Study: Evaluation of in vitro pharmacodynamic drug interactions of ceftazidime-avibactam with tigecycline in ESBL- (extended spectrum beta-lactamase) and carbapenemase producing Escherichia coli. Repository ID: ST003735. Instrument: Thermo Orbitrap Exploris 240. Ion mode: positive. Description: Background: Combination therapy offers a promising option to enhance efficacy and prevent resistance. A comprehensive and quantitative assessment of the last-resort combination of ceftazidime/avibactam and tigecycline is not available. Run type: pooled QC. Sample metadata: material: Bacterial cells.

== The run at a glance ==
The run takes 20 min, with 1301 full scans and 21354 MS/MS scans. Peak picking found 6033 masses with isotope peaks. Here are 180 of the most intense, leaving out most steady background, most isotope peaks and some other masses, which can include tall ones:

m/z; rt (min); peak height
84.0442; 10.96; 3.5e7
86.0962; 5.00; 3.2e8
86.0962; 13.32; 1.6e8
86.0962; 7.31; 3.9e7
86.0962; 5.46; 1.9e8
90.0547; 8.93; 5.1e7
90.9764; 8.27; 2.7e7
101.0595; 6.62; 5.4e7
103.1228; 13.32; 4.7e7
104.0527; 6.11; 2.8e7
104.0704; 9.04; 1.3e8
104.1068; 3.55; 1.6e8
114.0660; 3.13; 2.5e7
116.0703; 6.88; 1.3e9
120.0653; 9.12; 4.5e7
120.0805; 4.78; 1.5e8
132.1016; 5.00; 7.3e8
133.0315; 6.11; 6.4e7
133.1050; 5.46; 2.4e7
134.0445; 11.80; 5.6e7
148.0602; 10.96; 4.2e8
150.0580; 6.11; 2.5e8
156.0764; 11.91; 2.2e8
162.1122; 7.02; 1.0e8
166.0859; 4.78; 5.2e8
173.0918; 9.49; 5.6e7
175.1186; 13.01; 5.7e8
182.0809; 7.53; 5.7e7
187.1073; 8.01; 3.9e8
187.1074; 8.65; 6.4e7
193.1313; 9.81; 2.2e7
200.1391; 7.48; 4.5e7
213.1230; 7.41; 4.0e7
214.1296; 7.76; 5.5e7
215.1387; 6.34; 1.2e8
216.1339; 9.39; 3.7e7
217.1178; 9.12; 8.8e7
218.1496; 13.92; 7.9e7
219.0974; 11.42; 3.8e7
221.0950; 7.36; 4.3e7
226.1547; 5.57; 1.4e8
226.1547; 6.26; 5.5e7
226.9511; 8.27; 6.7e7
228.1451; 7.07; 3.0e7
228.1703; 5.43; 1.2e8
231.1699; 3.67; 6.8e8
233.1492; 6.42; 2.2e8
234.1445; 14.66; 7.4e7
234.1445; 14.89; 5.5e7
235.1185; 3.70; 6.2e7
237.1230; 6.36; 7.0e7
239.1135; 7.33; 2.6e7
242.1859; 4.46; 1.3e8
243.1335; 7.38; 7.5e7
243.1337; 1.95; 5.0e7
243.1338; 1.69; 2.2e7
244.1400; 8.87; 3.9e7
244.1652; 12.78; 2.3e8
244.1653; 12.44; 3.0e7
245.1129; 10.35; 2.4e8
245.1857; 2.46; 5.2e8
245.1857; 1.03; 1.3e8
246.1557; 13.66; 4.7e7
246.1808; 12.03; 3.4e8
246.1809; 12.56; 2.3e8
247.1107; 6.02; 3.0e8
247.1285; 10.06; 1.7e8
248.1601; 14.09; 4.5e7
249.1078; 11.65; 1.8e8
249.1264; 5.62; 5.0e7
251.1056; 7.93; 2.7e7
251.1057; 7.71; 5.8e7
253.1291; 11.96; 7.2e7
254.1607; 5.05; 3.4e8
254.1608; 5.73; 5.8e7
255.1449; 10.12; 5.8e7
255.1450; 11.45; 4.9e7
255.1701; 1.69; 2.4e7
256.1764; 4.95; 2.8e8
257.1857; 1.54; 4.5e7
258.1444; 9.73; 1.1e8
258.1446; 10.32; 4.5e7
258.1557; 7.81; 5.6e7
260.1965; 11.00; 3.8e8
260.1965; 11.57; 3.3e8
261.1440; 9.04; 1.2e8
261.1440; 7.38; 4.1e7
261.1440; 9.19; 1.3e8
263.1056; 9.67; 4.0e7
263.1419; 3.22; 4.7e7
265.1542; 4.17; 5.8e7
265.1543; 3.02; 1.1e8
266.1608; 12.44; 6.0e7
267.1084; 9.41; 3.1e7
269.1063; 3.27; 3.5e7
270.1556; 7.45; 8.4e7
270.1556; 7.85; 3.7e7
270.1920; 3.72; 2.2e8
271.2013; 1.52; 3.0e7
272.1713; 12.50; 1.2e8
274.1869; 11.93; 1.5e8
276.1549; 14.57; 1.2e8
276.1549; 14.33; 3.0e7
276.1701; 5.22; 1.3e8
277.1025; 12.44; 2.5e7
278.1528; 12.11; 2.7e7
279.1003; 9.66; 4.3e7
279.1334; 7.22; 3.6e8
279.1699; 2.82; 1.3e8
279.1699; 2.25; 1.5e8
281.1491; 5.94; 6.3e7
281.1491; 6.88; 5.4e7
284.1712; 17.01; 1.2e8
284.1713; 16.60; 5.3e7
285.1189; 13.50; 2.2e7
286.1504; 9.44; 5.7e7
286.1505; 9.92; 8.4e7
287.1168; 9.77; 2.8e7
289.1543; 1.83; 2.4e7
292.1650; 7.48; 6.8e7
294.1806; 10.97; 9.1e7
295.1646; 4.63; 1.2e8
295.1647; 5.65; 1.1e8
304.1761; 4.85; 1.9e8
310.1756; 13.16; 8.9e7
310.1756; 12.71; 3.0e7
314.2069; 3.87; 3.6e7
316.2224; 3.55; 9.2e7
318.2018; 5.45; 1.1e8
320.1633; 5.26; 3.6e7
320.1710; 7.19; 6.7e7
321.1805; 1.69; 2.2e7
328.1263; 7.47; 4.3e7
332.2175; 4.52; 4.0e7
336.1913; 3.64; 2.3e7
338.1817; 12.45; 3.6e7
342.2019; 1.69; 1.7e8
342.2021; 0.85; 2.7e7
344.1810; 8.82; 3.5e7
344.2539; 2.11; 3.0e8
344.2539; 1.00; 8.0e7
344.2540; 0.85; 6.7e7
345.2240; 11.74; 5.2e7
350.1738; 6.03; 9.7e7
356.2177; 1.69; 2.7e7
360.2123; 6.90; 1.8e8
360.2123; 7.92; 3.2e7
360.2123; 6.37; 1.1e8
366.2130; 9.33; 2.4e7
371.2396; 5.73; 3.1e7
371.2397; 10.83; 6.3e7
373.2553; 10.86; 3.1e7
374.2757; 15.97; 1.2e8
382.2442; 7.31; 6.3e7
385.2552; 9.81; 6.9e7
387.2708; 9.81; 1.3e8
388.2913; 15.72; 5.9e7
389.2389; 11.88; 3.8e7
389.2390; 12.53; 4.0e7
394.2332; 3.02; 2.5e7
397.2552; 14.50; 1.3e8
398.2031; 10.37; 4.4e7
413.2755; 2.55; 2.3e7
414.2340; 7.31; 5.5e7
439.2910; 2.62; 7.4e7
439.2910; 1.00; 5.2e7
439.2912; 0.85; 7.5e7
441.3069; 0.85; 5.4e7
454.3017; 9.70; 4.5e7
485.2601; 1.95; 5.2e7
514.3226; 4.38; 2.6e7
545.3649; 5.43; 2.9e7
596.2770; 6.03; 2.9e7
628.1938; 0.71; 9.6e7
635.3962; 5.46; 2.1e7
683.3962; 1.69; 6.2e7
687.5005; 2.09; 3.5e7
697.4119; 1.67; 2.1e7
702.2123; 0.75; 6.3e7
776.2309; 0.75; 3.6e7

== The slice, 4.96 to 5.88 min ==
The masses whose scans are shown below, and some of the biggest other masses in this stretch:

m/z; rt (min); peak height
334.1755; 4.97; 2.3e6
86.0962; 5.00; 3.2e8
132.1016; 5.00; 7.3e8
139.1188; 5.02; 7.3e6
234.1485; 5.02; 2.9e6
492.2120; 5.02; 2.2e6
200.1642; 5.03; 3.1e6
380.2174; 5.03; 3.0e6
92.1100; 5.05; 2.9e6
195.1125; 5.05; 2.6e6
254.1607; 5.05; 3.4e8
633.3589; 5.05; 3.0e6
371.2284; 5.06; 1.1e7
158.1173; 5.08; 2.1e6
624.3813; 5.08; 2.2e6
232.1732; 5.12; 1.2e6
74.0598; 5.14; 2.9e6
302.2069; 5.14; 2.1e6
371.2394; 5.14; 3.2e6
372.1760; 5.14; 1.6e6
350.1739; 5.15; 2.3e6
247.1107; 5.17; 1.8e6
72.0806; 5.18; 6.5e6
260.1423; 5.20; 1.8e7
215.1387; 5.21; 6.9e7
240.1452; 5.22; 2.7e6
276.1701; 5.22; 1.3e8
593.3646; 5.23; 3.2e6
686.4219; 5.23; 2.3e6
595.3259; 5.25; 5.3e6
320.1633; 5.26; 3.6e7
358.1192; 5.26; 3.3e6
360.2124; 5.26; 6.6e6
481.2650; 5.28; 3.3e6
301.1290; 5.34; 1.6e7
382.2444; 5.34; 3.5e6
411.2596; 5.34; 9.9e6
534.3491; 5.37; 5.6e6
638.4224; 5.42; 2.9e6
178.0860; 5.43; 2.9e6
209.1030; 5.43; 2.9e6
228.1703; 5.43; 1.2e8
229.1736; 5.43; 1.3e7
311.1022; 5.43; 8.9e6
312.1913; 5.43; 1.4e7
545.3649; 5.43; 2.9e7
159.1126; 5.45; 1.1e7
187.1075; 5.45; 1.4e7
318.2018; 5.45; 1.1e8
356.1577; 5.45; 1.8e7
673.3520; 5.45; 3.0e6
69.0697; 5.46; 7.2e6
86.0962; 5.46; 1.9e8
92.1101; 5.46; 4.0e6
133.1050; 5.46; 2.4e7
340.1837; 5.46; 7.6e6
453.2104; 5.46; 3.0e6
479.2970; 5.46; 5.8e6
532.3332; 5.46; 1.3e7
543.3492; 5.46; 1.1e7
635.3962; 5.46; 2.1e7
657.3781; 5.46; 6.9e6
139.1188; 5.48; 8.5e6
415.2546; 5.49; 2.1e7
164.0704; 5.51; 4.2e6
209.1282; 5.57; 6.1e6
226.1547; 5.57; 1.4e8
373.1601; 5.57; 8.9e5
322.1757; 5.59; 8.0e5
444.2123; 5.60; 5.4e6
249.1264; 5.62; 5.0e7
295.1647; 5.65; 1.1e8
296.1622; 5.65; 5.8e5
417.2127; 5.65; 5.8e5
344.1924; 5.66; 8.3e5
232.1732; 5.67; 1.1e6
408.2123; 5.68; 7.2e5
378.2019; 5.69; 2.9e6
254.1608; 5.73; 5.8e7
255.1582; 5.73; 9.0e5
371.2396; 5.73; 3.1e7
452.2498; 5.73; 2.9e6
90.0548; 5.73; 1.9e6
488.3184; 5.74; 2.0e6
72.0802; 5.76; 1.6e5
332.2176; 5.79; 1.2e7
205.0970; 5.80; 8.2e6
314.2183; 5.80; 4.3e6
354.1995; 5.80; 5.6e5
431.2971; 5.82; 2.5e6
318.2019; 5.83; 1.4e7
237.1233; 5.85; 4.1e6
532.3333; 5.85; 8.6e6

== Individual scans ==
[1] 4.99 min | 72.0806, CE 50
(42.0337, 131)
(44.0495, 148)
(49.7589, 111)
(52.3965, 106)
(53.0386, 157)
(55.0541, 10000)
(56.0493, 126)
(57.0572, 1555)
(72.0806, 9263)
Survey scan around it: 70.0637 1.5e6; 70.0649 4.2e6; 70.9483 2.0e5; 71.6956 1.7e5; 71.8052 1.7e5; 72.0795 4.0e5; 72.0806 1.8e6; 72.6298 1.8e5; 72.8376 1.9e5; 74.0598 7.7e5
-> The ion is C4H10N+. (p = 1.00).
Fragment ions:
  55.0541 C4H7+ loss of NH3
  72.0806 precursor

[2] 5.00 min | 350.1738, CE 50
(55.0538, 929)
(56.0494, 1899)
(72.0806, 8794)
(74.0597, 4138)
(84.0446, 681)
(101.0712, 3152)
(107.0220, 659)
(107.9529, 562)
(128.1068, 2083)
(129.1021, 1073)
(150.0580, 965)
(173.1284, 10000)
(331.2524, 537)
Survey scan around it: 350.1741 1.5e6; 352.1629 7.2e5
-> Tentatively Thr-Val-Met, CSCCC(NC(=O)C(NC(=O)C(N)C(C)O)C(C)C)C(=O)O or a related isomer (C14H27N3O5S, [M+H]+). (p = 0.67). Class: Carboxylic acids and derivatives.
Fragment ions:
  55.0538 C4H7+
  56.0494 C3H6N+
  72.0806 C4H10N+
  74.0597 C3H8NO+
  84.0446 C4H6NO+
  101.0712 C4H9N2O+
  128.1068 C7H14NO+
  129.1021 C6H13N2O+
  150.0580 C5H12NO2S+
  173.1284 C8H17N2O2+

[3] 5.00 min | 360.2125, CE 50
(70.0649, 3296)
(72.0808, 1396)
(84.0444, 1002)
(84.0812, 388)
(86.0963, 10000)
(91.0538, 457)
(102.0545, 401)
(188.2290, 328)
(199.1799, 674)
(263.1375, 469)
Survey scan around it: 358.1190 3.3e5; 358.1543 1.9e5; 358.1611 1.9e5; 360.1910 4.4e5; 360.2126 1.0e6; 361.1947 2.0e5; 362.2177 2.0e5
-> Ion C16H30N3O6+, likely [M+H]+ of C16H29N3O6; structure open. (p = 0.94).
Fragment ions:
  70.0649 C4H8N+
  72.0808 C4H10N+
  84.0444 C4H6NO+
  86.0963 C5H12N+
  91.0538 C7H7+
  102.0545 C4H8NO2+
  199.1799 C11H23N2O+
Chance of each structure for C16H29N3O6 [M+H]+:
  Ile-Ile-Asp, CCC(C)C(N)C(=O)NC(C(=O)NC(CC(=O)O)C(=O)O)C(C)CC, p=0.11
  Ile-Leu-Asp, CCC(C)C(N)C(=O)NC(CC(C)C)C(=O)NC(CC(=O)O)C(=O)O, p=0.09
  Leu-Ile-Asp, CCC(C)C(NC(=O)C(N)CC(C)C)C(=O)NC(CC(=O)O)C(=O)O, p=0.08
  Leu-Leu-Asp, CC(C)CC(N)C(=O)NC(CC(C)C)C(=O)NC(CC(=O)O)C(=O)O, p=0.06
  none of these, p=0.66

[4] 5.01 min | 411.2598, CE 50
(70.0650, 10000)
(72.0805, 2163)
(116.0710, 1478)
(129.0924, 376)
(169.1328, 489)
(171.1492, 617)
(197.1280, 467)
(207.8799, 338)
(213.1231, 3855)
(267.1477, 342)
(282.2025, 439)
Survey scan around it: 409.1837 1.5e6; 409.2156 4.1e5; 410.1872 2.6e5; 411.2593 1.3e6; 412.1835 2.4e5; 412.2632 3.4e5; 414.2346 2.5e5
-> Tentatively CC(C)C(N)C(=O)NC(C(=O)N1CCCC1C(=O)N1CCCC1C(=O)O)C(C)C or a related isomer (C20H34N4O5, [M+H]+). (p = 0.55). Class: Polypeptides.
Fragment ions:
  70.0650 C4H8N+
  72.0805 C4H10N+
  116.0710 C5H10NO2+
  169.1328 C9H17N2O+
  171.1492 C9H19N2O+
  197.1280 C10H17N2O2+
  213.1231 C10H17N2O3+
  282.2025 C11H28N3O5+

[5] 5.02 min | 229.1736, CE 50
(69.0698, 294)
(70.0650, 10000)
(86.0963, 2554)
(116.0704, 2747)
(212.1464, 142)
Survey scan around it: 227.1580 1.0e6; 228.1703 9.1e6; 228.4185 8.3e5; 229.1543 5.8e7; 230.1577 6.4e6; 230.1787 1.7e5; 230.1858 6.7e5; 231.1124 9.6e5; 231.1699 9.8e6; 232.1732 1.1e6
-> The ion is C11H22N3O2+. The selected precursor is its M+1 isotope peak. (p = 0.97) The spectrum may be mixed.

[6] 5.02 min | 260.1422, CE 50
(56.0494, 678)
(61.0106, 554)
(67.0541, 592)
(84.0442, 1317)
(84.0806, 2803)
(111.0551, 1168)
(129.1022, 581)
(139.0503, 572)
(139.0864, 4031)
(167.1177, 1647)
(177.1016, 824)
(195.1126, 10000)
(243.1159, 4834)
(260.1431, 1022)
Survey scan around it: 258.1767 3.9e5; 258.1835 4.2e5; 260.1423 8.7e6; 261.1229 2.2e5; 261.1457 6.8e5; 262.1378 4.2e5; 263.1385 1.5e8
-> Ion C11H22N3O2S+, likely [M+H]+ of C11H21N3O2S; structure open. (p = 0.87).
Fragment ions:
  56.0494 C3H6N+
  61.0106 C2H5S+
  67.0541 C5H7+
  84.0442 C4H6NO+
  84.0806 C5H10N+
  111.0551 C5H7N2O+
  129.1022 C6H13N2O+
  139.0503 C6H7N2O2+
  139.0864 C7H11N2O+
  167.1177 C9H15N2O+ loss of C2H7NOS
  177.1016 C10H13N2O+
  195.1126 C10H15N2O2+
  243.1159 C11H19N2O2S+ loss of NH3
  260.1431 precursor

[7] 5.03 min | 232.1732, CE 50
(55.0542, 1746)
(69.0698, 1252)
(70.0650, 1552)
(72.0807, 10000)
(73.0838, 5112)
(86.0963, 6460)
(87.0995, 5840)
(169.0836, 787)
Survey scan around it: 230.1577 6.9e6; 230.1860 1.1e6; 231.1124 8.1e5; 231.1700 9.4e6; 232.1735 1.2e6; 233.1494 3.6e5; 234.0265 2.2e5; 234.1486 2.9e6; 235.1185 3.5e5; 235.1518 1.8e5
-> Tentatively ValylIsoleucine, CCC(C)C(NC(=O)C(N)C(C)C)C(=O)O or a related isomer (C11H22N2O3, [M+H]+). (p = 0.51) Class: Carboxylic acids and derivatives. The selected precursor is its M+1 isotope peak.

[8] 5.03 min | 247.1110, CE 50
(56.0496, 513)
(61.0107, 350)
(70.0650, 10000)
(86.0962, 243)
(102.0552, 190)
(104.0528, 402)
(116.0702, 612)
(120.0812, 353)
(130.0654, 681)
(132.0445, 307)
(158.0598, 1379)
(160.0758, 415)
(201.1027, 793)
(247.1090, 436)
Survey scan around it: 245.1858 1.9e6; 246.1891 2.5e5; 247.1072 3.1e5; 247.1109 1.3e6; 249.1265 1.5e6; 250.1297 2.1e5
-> [M+H]+ of C10H18N2O3S; probably Methionylproline, CSCCC(N)C(=O)N1CCCC1C(=O)O or a near isomer. (p = 0.72). Class: Carboxylic acids and derivatives.
Fragment ions:
  56.0496 C3H6N+
  70.0650 C4H8N+
  104.0528 C4H10NS+
  116.0702 C5H10NO2+
  130.0654 C9H8N+
  160.0758 C10H10NO+
  247.1090 precursor

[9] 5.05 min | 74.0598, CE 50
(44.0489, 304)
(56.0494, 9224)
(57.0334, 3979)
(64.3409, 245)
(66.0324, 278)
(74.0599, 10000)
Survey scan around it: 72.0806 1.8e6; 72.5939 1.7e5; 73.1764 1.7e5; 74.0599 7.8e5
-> The ion is C3H8NO+. May be an in-source fragment. (p = 1.00).
Fragment ions:
  56.0494 C3H6N+ loss of H2O
  57.0334 C3H5O+ loss of NH3
  74.0599 precursor

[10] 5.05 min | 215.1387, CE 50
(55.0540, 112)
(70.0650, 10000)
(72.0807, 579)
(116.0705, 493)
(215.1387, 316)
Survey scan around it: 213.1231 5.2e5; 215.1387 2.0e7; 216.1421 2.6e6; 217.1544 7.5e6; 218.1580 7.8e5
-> [M+H]+ of C10H18N2O3; probably H-Pro-Val-OH, CC(C)C(NC(=O)C1CCCN1)C(=O)O or a near isomer. (p = 0.78). Class: Carboxylic acids and derivatives.
Fragment ions:
  70.0650 C4H8N+
  72.0807 C4H10N+
  116.0705 C5H10NO2+ loss of C5H9NO
  215.1387 precursor

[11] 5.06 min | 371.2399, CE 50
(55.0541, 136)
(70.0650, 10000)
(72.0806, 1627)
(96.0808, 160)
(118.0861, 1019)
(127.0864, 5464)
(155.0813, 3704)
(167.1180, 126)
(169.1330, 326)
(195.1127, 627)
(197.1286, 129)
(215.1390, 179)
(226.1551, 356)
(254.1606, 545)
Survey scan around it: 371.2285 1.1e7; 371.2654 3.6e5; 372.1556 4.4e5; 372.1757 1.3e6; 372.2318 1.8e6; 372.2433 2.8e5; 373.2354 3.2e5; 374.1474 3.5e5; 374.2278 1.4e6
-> Candidate ion formulas, none certain: C16H31N6O4+, score 0.35. Fragments with one fitting formula: 155.0813 C7H11N2O2+, 127.0864 C6H11N2O+, 118.0861 C5H12NO2+, 72.0806 C4H10N+, 70.0650 C4H8N+. Possible markers: 70.0650 (proline immonium). The spectrum may be mixed.

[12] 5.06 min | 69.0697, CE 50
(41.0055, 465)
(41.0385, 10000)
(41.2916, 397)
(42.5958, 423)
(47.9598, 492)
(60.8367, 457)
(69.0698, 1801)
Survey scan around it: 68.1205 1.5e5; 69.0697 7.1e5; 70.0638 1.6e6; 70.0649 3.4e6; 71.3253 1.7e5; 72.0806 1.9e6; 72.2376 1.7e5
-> The ion is C5H9+. This scan alone may not settle the call. (p = 0.93).
Fragment ions:
  41.0385 C3H5+ loss of C2H4
  69.0698 precursor

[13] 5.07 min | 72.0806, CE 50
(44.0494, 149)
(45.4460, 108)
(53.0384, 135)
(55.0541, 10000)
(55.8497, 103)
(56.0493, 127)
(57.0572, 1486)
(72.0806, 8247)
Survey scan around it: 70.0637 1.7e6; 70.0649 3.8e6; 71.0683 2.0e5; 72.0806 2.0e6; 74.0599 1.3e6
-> The ion is C4H10N+. (p = 1.00).
Fragment ions:
  55.0541 C4H7+ loss of NH3
  72.0806 precursor

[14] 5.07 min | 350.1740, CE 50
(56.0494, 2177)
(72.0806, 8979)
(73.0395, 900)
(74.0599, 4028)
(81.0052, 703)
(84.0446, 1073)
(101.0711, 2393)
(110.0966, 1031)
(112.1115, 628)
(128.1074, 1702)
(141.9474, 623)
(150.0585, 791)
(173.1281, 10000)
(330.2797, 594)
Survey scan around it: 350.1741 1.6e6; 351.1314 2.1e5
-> Tentatively Thr-Val-Met, CSCCC(NC(=O)C(NC(=O)C(N)C(C)O)C(C)C)C(=O)O or a related isomer (C14H27N3O5S, [M+H]+). (p = 0.67). Class: Carboxylic acids and derivatives.
Fragment ions:
  56.0494 C3H6N+
  72.0806 C4H10N+
  73.0395 C2H5N2O+
  74.0599 C3H8NO+
  84.0446 C4H6NO+
  101.0711 C4H9N2O+
  110.0966 C7H12N+
  112.1115 C7H14N+
  128.1074 C7H14NO+
  150.0585 C5H12NO2S+
  173.1281 C8H17N2O2+

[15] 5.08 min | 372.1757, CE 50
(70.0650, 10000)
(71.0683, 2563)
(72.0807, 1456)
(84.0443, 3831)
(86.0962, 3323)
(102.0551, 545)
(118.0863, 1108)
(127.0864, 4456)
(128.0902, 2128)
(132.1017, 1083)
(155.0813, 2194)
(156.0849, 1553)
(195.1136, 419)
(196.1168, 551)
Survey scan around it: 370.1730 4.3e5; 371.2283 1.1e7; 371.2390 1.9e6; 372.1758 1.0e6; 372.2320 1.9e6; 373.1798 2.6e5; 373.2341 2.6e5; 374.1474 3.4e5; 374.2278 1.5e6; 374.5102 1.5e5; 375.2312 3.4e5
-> Best ion formula, uncertain: C16H26N3O7+. (p = 0.53) The spectrum may be mixed.
Fragment ions:
  70.0650 C4H8N+
  72.0807 C4H10N+
  84.0443 C4H6NO+
  86.0962 C5H12N+
  102.0551 C4H8NO2+
  118.0863 C5H12NO2+
  127.0864 C6H11N2O+
  132.1017 C6H14NO2+
  155.0813 C7H11N2O2+
  195.1136 C10H15N2O2+
  196.1168 C7H18NO5+

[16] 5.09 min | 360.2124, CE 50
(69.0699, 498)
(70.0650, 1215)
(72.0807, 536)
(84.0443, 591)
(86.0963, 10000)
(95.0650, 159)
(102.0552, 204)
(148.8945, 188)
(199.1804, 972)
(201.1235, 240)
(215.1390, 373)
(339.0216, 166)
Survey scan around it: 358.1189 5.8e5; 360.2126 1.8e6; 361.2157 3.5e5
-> Ion C16H30N3O6+, likely [M+H]+ of C16H29N3O6; structure open. (p = 0.96).
Fragment ions:
  69.0699 C5H9+
  70.0650 C4H8N+
  72.0807 C4H10N+
  84.0443 C4H6NO+
  86.0963 C5H12N+
  199.1804 C11H23N2O+
Chance of each structure for C16H29N3O6 [M+H]+:
  Ile-Ile-Asp, CCC(C)C(N)C(=O)NC(C(=O)NC(CC(=O)O)C(=O)O)C(C)CC, p=0.11
  Ile-Leu-Asp, CCC(C)C(N)C(=O)NC(CC(C)C)C(=O)NC(CC(=O)O)C(=O)O, p=0.09
  Leu-Ile-Asp, CCC(C)C(NC(=O)C(N)CC(C)C)C(=O)NC(CC(=O)O)C(=O)O, p=0.08
  Leu-Leu-Asp, CC(C)CC(N)C(=O)NC(CC(C)C)C(=O)NC(CC(=O)O)C(=O)O, p=0.06
  none of these, p=0.66

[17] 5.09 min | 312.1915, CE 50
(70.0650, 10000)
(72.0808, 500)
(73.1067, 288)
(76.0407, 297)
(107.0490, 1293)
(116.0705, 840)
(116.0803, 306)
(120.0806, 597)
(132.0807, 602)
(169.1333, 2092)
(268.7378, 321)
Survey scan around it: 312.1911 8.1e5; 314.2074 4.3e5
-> Tentatively Pro-Val-Pro, CC(C)C(NC(=O)C1CCCN1)C(=O)N1CCCC1C(=O)O or a related isomer (C15H25N3O4, [M+H]+). (p = 0.63). Class: Carboxylic acids and derivatives.
Fragment ions:
  70.0650 C4H8N+
  72.0808 C4H10N+
  107.0490 C7H7O+
  116.0705 C5H10NO2+
  120.0806 C8H10N+
  132.0807 C9H10N+
  169.1333 C9H17N2O+

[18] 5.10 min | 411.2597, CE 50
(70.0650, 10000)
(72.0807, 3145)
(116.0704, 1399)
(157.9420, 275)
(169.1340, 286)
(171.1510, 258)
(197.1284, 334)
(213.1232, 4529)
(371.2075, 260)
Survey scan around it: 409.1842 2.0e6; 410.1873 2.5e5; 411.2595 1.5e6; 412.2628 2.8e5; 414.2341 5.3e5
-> Tentatively CC(C)C(N)C(=O)NC(C(=O)N1CCCC1C(=O)N1CCCC1C(=O)O)C(C)C or a related isomer (C20H34N4O5, [M+H]+). (p = 0.56). Class: Polypeptides.
Fragment ions:
  70.0650 C4H8N+
  72.0807 C4H10N+
  116.0704 C5H10NO2+
  213.1232 C10H17N2O3+

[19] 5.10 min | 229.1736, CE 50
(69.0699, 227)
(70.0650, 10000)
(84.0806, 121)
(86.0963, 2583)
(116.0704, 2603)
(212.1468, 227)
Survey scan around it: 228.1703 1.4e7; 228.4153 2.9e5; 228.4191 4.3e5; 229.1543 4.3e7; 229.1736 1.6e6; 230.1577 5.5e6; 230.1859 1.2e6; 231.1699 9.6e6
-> The ion is C11H22N3O2+. The selected precursor is its M+1 isotope peak. (p = 0.97) The spectrum may be mixed.

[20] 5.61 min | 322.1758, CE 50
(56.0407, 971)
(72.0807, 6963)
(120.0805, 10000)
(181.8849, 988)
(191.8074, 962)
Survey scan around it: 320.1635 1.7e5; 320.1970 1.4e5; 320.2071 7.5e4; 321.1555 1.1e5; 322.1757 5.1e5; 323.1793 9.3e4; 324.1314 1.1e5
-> The ion is C16H24N3O4+. (p = 0.93).
Fragment ions:
  72.0807 C4H10N+
  120.0805 C8H10N+
Chance of each structure for C16H23N3O4 [M+H]+:
  Val-Phe-Gly, CC(C)C(N)C(=O)NC(Cc1ccccc1)C(=O)NCC(=O)O, p=0.08
  CCCC(N)C(=O)NC(Cc1ccccc1)C(=O)NCC(=O)O (in silico), p=0.07
  Val-Gly-Phe, CC(C)C(N)C(=O)NCC(=O)NC(Cc1ccccc1)C(=O)O, p=0.04
  Phe-Val-Gly, CC(C)C(NC(=O)C(N)Cc1ccccc1)C(=O)NCC(=O)O, p=0.04
  none of these, p=0.77

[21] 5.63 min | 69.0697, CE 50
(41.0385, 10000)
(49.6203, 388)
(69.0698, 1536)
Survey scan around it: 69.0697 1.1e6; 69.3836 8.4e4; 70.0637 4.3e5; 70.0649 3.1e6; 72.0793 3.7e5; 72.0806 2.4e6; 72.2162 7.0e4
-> The ion is C5H9+. This scan alone may not settle the call. (p = 0.93).
Fragment ions:
  41.0385 C3H5+ loss of C2H4
  69.0698 precursor

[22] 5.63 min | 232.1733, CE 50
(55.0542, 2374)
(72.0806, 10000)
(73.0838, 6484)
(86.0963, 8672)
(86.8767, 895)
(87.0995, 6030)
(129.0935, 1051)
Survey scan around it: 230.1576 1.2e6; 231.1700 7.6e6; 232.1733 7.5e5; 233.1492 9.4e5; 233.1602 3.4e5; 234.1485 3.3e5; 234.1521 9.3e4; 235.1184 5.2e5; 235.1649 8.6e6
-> Tentatively ValylIsoleucine, CCC(C)C(NC(=O)C(N)C(C)C)C(=O)O or a related isomer (C11H22N2O3, [M+H]+). (p = 0.51) Class: Carboxylic acids and derivatives. The selected precursor is its M+1 isotope peak.

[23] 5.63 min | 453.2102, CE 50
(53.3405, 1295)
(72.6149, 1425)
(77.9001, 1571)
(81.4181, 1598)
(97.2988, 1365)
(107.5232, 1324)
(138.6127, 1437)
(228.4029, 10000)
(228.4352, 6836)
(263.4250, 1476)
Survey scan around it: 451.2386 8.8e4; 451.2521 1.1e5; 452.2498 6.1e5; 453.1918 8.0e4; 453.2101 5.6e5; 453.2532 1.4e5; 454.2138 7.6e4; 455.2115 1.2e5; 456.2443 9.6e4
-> The ion is C19H34KN4O6+. Another ion of the same compound would help confirm this. Some main peaks are unassigned, so the spectrum may be mixed.

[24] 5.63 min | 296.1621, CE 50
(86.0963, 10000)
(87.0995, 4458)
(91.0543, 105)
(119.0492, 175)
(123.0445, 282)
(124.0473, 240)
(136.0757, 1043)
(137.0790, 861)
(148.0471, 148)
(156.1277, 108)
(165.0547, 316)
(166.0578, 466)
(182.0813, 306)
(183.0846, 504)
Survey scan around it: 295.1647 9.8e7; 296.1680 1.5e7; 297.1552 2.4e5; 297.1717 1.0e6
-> Fragments with one fitting formula: 136.0757 C8H10NO+, 86.0963 C5H12N+. Possible markers: 86.0963 (leucine or isoleucine immonium). The spectrum may be mixed.

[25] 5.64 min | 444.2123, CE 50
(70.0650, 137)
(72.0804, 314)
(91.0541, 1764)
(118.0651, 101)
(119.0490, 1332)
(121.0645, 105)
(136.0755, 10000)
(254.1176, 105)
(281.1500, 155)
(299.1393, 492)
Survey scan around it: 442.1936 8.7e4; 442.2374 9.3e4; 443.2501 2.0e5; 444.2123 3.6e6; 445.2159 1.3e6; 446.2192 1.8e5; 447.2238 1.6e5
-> [M+H]+ of C23H29N3O6; probably Tyr-Tyr-Val, CC(C)C(NC(=O)C(Cc1ccc(O)cc1)NC(=O)C(N)Cc1ccc(O)cc1)C(=O)O or a near isomer. (p = 0.72). Class: Carboxylic acids and derivatives.
Fragment ions:
  91.0541 C7H7+
  119.0490 C8H7O+
  136.0755 C8H10NO+
  299.1393 C17H19N2O3+

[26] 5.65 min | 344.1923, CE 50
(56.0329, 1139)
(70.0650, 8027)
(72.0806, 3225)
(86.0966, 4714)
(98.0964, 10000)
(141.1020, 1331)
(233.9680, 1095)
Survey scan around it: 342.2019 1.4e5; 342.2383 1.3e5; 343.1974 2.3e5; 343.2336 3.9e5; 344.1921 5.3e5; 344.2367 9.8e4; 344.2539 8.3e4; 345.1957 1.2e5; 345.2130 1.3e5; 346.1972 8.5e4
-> Candidate ion formulas, none certain: C14H26N5O5+, score 0.85. If right, neutral C14H25N5O5, [M+H]+. Assuming C14H26N5O5+: assigned product ions: 141.1020 C7H13N2O+, 98.0964 C6H12N+, 86.0966 C5H12N+, 72.0806 C4H10N+, 70.0650 C4H8N+.

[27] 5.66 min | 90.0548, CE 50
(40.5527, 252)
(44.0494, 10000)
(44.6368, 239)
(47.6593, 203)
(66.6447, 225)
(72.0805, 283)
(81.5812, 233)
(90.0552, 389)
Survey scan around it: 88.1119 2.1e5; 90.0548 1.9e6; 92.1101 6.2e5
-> The ion is C3H8NO2+. (p = 1.00). Class: Carboxylic acids and derivatives. May be an in-source fragment.
Fragment ions:
  44.0494 C2H6N+ loss of CH2O2
  90.0552 precursor

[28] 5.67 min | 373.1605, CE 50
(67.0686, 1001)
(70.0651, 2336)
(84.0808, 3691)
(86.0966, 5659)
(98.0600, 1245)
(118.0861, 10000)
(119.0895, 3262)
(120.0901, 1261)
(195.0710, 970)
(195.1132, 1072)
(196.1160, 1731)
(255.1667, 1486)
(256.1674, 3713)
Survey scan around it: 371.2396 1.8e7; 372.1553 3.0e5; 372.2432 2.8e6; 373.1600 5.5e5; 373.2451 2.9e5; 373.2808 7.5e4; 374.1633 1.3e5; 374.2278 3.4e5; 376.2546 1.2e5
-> Fragments with one fitting formula: 118.0861 C5H12NO2+, 98.0600 C5H8NO+, 86.0966 C5H12N+, 84.0808 C5H10N+, 70.0651 C4H8N+. Possible markers: 86.0966 (leucine or isoleucine immonium), 84.0808 (lysine or pipecolate immonium), 70.0651 (proline immonium).

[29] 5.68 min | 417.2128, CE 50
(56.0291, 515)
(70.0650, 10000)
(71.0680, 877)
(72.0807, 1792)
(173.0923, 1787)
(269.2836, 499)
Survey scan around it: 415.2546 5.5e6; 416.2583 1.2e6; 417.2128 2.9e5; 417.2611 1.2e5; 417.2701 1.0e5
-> Candidate ion formulas, none certain: C21H29N4O5+, score 0.38. Fragments with one fitting formula: 173.0923 C7H13N2O3+, 72.0807 C4H10N+, 70.0650 C4H8N+. Possible markers: 70.0650 (proline immonium).

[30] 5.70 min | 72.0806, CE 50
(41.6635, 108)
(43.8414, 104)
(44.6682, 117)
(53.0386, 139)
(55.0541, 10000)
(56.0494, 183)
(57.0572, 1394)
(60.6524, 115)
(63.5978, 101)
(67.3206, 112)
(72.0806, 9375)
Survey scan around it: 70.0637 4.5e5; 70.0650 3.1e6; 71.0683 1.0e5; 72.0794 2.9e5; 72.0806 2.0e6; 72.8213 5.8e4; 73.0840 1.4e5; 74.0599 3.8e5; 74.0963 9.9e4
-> The ion is C4H10N+. (p = 1.00).
Fragment ions:
  55.0541 C4H7+ loss of NH3
  72.0806 precursor

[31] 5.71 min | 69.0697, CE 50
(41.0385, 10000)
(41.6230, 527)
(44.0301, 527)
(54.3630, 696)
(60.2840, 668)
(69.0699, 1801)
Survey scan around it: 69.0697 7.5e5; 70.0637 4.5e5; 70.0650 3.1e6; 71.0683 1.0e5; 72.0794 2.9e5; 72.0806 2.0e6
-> Best ion formula, uncertain: C5H9+. May be an in-source fragment. (p = 0.80).
Fragment ions:
  41.0385 C3H5+ loss of C2H4
  69.0699 precursor

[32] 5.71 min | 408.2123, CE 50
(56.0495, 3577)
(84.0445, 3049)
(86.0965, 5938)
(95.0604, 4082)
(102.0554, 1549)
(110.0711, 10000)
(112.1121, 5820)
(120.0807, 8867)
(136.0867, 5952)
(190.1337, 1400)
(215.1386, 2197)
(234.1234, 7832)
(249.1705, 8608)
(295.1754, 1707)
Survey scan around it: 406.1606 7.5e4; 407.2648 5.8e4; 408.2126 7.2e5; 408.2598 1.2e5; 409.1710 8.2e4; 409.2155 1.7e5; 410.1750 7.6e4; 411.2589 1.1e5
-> Ion C20H30N3O6+, likely [M+H]+ of C20H29N3O6; structure open. (p = 0.99). Class: Polypeptides.
Fragment ions:
  56.0495 C3H6N+
  84.0445 C4H6NO+
  86.0965 C5H12N+
  95.0604 C5H7N2+
  102.0554 C4H8NO2+
  110.0711 C5H8N3+
  112.1121 C7H14N+
  120.0807 C8H10N+
  136.0867 C7H10N3+
  190.1337 C11H16N3+
  215.1386 C10H19N2O3+
  234.1234 C12H16N3O2+
Chance of each structure for C20H29N3O6 [M+H]+:
  Glu-Leu-Phe, CC(C)CC(NC(=O)C(N)CCC(=O)O)C(=O)NC(Cc1ccccc1)C(=O)O, p=0.16
  Glu-Ile-Phe, CCC(C)C(NC(=O)C(N)CCC(=O)O)C(=O)NC(Cc1ccccc1)C(=O)O, p=0.11
  none of these, p=0.73

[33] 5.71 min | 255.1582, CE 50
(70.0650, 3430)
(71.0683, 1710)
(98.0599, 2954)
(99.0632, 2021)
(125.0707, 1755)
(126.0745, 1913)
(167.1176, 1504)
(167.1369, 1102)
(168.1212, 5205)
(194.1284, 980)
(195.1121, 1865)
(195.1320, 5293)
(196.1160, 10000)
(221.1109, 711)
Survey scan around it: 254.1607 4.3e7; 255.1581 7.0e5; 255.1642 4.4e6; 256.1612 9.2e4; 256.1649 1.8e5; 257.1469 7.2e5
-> Fragments with one fitting formula: 70.0650 C4H8N+. Possible markers: 70.0650 (proline immonium). The spectrum may be mixed.

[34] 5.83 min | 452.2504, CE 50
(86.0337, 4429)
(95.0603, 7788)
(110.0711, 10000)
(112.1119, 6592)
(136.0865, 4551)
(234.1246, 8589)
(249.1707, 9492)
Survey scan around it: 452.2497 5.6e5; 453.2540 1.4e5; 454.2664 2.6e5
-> Best ion formula, uncertain: C21H34N5O6+. This scan alone may not settle the call. (p = 0.77).
Fragment ions:
  95.0603 C5H7N2+
  110.0711 C5H8N3+
  112.1119 C7H14N+
  136.0865 C7H10N3+
  234.1246 C14H18O3+•
  249.1707 C13H21N4O+

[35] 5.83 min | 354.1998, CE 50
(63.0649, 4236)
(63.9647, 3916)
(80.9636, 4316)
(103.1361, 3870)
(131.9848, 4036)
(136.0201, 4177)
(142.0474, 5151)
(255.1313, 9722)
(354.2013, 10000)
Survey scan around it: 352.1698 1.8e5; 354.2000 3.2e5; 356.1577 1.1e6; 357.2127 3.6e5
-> The ion is C15H29N3NaO5+. Another ion of the same compound would help confirm this.

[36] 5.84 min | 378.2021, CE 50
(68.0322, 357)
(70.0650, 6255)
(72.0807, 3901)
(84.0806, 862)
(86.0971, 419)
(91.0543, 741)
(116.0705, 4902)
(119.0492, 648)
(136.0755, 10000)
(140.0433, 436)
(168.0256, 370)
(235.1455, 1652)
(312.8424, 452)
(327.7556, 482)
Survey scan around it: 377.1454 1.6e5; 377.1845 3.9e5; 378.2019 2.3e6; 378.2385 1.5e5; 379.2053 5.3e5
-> Ion C19H28N3O5+, likely [M+H]+ of C19H27N3O5; structure open. (p = 0.96). Class: Carboxylic acids and derivatives.
Fragment ions:
  70.0650 C4H8N+
  72.0807 C4H10N+
  84.0806 C5H10N+
  86.0971 C5H12N+
  91.0543 C7H7+
  116.0705 C5H10NO2+
  119.0492 C8H7O+
  136.0755 C8H10NO+
Chance of each structure for C19H27N3O5 [M+H]+:
  Val-Tyr-Pro, CC(C)C(N)C(=O)NC(Cc1ccc(O)cc1)C(=O)N1CCCC1C(=O)O, p=0.27
  Tyr-Val-Pro, CC(C)C(NC(=O)C(N)Cc1ccc(O)cc1)C(=O)N1CCCC1C(=O)O, p=0.20
  none of these, p=0.53

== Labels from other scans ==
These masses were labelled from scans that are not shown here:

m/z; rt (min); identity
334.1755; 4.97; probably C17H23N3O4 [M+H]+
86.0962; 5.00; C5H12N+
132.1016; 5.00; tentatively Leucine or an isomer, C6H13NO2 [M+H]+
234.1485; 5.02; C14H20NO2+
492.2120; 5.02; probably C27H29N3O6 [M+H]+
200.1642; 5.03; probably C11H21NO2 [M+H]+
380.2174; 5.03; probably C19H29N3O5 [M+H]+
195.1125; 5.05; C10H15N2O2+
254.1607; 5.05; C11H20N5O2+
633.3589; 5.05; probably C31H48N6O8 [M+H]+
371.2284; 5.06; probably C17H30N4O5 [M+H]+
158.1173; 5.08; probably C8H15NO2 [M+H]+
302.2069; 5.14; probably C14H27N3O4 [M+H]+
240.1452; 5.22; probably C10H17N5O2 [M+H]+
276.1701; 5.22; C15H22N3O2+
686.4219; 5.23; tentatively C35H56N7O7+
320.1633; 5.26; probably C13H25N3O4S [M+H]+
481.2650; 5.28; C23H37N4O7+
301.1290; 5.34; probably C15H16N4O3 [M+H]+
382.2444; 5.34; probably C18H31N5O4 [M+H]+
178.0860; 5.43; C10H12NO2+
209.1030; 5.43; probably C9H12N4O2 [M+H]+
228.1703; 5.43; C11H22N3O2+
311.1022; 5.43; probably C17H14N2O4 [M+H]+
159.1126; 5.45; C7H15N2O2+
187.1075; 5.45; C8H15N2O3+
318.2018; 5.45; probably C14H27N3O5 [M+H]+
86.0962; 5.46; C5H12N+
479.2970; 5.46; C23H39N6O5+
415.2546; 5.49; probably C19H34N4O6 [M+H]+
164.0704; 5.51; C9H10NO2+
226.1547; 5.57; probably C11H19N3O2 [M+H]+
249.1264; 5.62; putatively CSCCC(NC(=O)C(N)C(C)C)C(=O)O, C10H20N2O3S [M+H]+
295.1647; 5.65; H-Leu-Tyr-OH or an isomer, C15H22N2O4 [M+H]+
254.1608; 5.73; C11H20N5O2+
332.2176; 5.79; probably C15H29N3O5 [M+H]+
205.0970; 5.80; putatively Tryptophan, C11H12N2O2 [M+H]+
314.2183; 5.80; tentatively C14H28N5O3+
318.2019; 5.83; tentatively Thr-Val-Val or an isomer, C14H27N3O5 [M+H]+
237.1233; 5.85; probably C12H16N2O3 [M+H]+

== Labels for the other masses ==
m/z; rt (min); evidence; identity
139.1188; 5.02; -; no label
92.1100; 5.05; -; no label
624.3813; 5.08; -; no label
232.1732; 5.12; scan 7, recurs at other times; perhaps an isotope peak of C11H23N2O3+ (perhaps background, or a peak's tail)
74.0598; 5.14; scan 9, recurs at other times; C3H8NO+ (perhaps background, or a peak's tail)
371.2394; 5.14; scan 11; no label
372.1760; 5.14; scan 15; tentatively C16H26N3O7+ (the spectrum may be mixed)
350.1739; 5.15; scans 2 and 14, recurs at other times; tentatively Thr-Val-Met or an isomer, C14H27N3O5S [M+H]+ (perhaps background, or a peak's tail)
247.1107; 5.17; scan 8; likely Methionylproline or an isomer, C10H18N2O3S [M+H]+
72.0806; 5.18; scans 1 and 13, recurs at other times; C4H10N+ (perhaps background, or a peak's tail)
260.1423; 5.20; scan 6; probably C11H21N3O2S [M+H]+
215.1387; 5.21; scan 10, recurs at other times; likely H-Pro-Val-OH or an isomer, C10H18N2O3 [M+H]+ (perhaps background, or a peak's tail)
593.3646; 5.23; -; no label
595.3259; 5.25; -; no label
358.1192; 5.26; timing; probably [M+K]+ of the molecule that gives 320.1633 (C13H25N3O4S)
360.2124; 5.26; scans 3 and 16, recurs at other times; probably C16H29N3O6 [M+H]+ (perhaps background, or a peak's tail)
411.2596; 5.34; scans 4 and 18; tentatively CC(C)C(N)C(=O)NC(C(=O)N1CCCC1C(=O)N1CCCC1C(=O)O)C(C)C or an isomer, C20H34N4O5 [M+H]+
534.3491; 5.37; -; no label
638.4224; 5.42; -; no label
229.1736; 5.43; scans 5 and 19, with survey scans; probably an isotope peak of 228.1703
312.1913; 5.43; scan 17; tentatively Pro-Val-Pro or an isomer, C15H25N3O4 [M+H]+
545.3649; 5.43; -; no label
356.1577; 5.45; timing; probably [M+K]+ of the molecule that gives 318.2018 (C14H27N3O5)
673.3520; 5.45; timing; probably [2M+K]+ of the molecule that gives 318.2018 (C14H27N3O5)
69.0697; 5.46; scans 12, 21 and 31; probably C5H9+
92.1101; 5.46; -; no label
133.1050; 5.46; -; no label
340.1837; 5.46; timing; probably [M+Na]+ of the molecule that gives 318.2018 (C14H27N3O5)
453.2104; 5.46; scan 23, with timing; probably [M+K]+ of the molecule that gives 415.2546 (C19H34N4O6)
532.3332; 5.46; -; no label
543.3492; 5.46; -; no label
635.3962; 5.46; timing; probably [2M+H]+ of the molecule that gives 318.2018 (C14H27N3O5)
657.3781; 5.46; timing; probably [2M+Na]+ of the molecule that gives 318.2018 (C14H27N3O5)
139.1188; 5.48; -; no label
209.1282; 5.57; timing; probably [M+H-NH3]+ of the molecule that gives 226.1547 (C11H19N3O2)
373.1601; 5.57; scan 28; no label
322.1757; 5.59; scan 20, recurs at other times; C16H24N3O4+ (perhaps background, or a peak's tail)
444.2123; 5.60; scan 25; likely Tyr-Tyr-Val or an isomer, C23H29N3O6 [M+H]+
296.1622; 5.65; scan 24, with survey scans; probably an isotope peak of 295.1647
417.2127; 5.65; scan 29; no label
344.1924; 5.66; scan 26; no label
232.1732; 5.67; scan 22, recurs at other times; perhaps an isotope peak of C11H23N2O3+ (perhaps background, or a peak's tail)
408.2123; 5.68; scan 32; probably C20H29N3O6 [M+H]+
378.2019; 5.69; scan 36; probably C19H27N3O5 [M+H]+
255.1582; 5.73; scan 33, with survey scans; probably an isotope peak of 254.1608
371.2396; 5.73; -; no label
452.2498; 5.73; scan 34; tentatively C21H34N5O6+
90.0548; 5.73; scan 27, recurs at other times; C3H8NO2+ (perhaps background, or a peak's tail)
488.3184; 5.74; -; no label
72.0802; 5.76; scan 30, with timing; C4H10N+, probably an in-source fragment of the molecule that gives 378.2019 (C19H27N3O5)
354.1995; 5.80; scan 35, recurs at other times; probably C15H29N3NaO5+ (perhaps background, or a peak's tail)
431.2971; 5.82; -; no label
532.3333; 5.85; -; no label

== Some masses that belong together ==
- At 5.26 min, 2 masses probably come from one molecule, C13H25N3O4S: 320.1633 [M+H]+ and 358.1192 [M+K]+.
- At 5.45 min, 6 masses probably come from one molecule, C14H27N3O5: 318.2018 [M+H]+, 340.1837 [M+Na]+, 356.1577 [M+K]+, 635.3962 [2M+H]+, 657.3781 [2M+Na]+ and 673.3520 [2M+K]+.
- At 5.49 min, 2 masses probably come from one molecule, C19H34N4O6: 415.2546 [M+H]+ and 453.2104 [M+K]+.
- At 5.57 min, 2 masses probably come from one molecule, C11H19N3O2: 226.1547 [M+H]+ and 209.1282 [M+H-NH3]+.
- At 5.69 min, 2 masses probably come from one molecule, C19H27N3O5: 378.2019 [M+H]+ and 72.0802 fragment.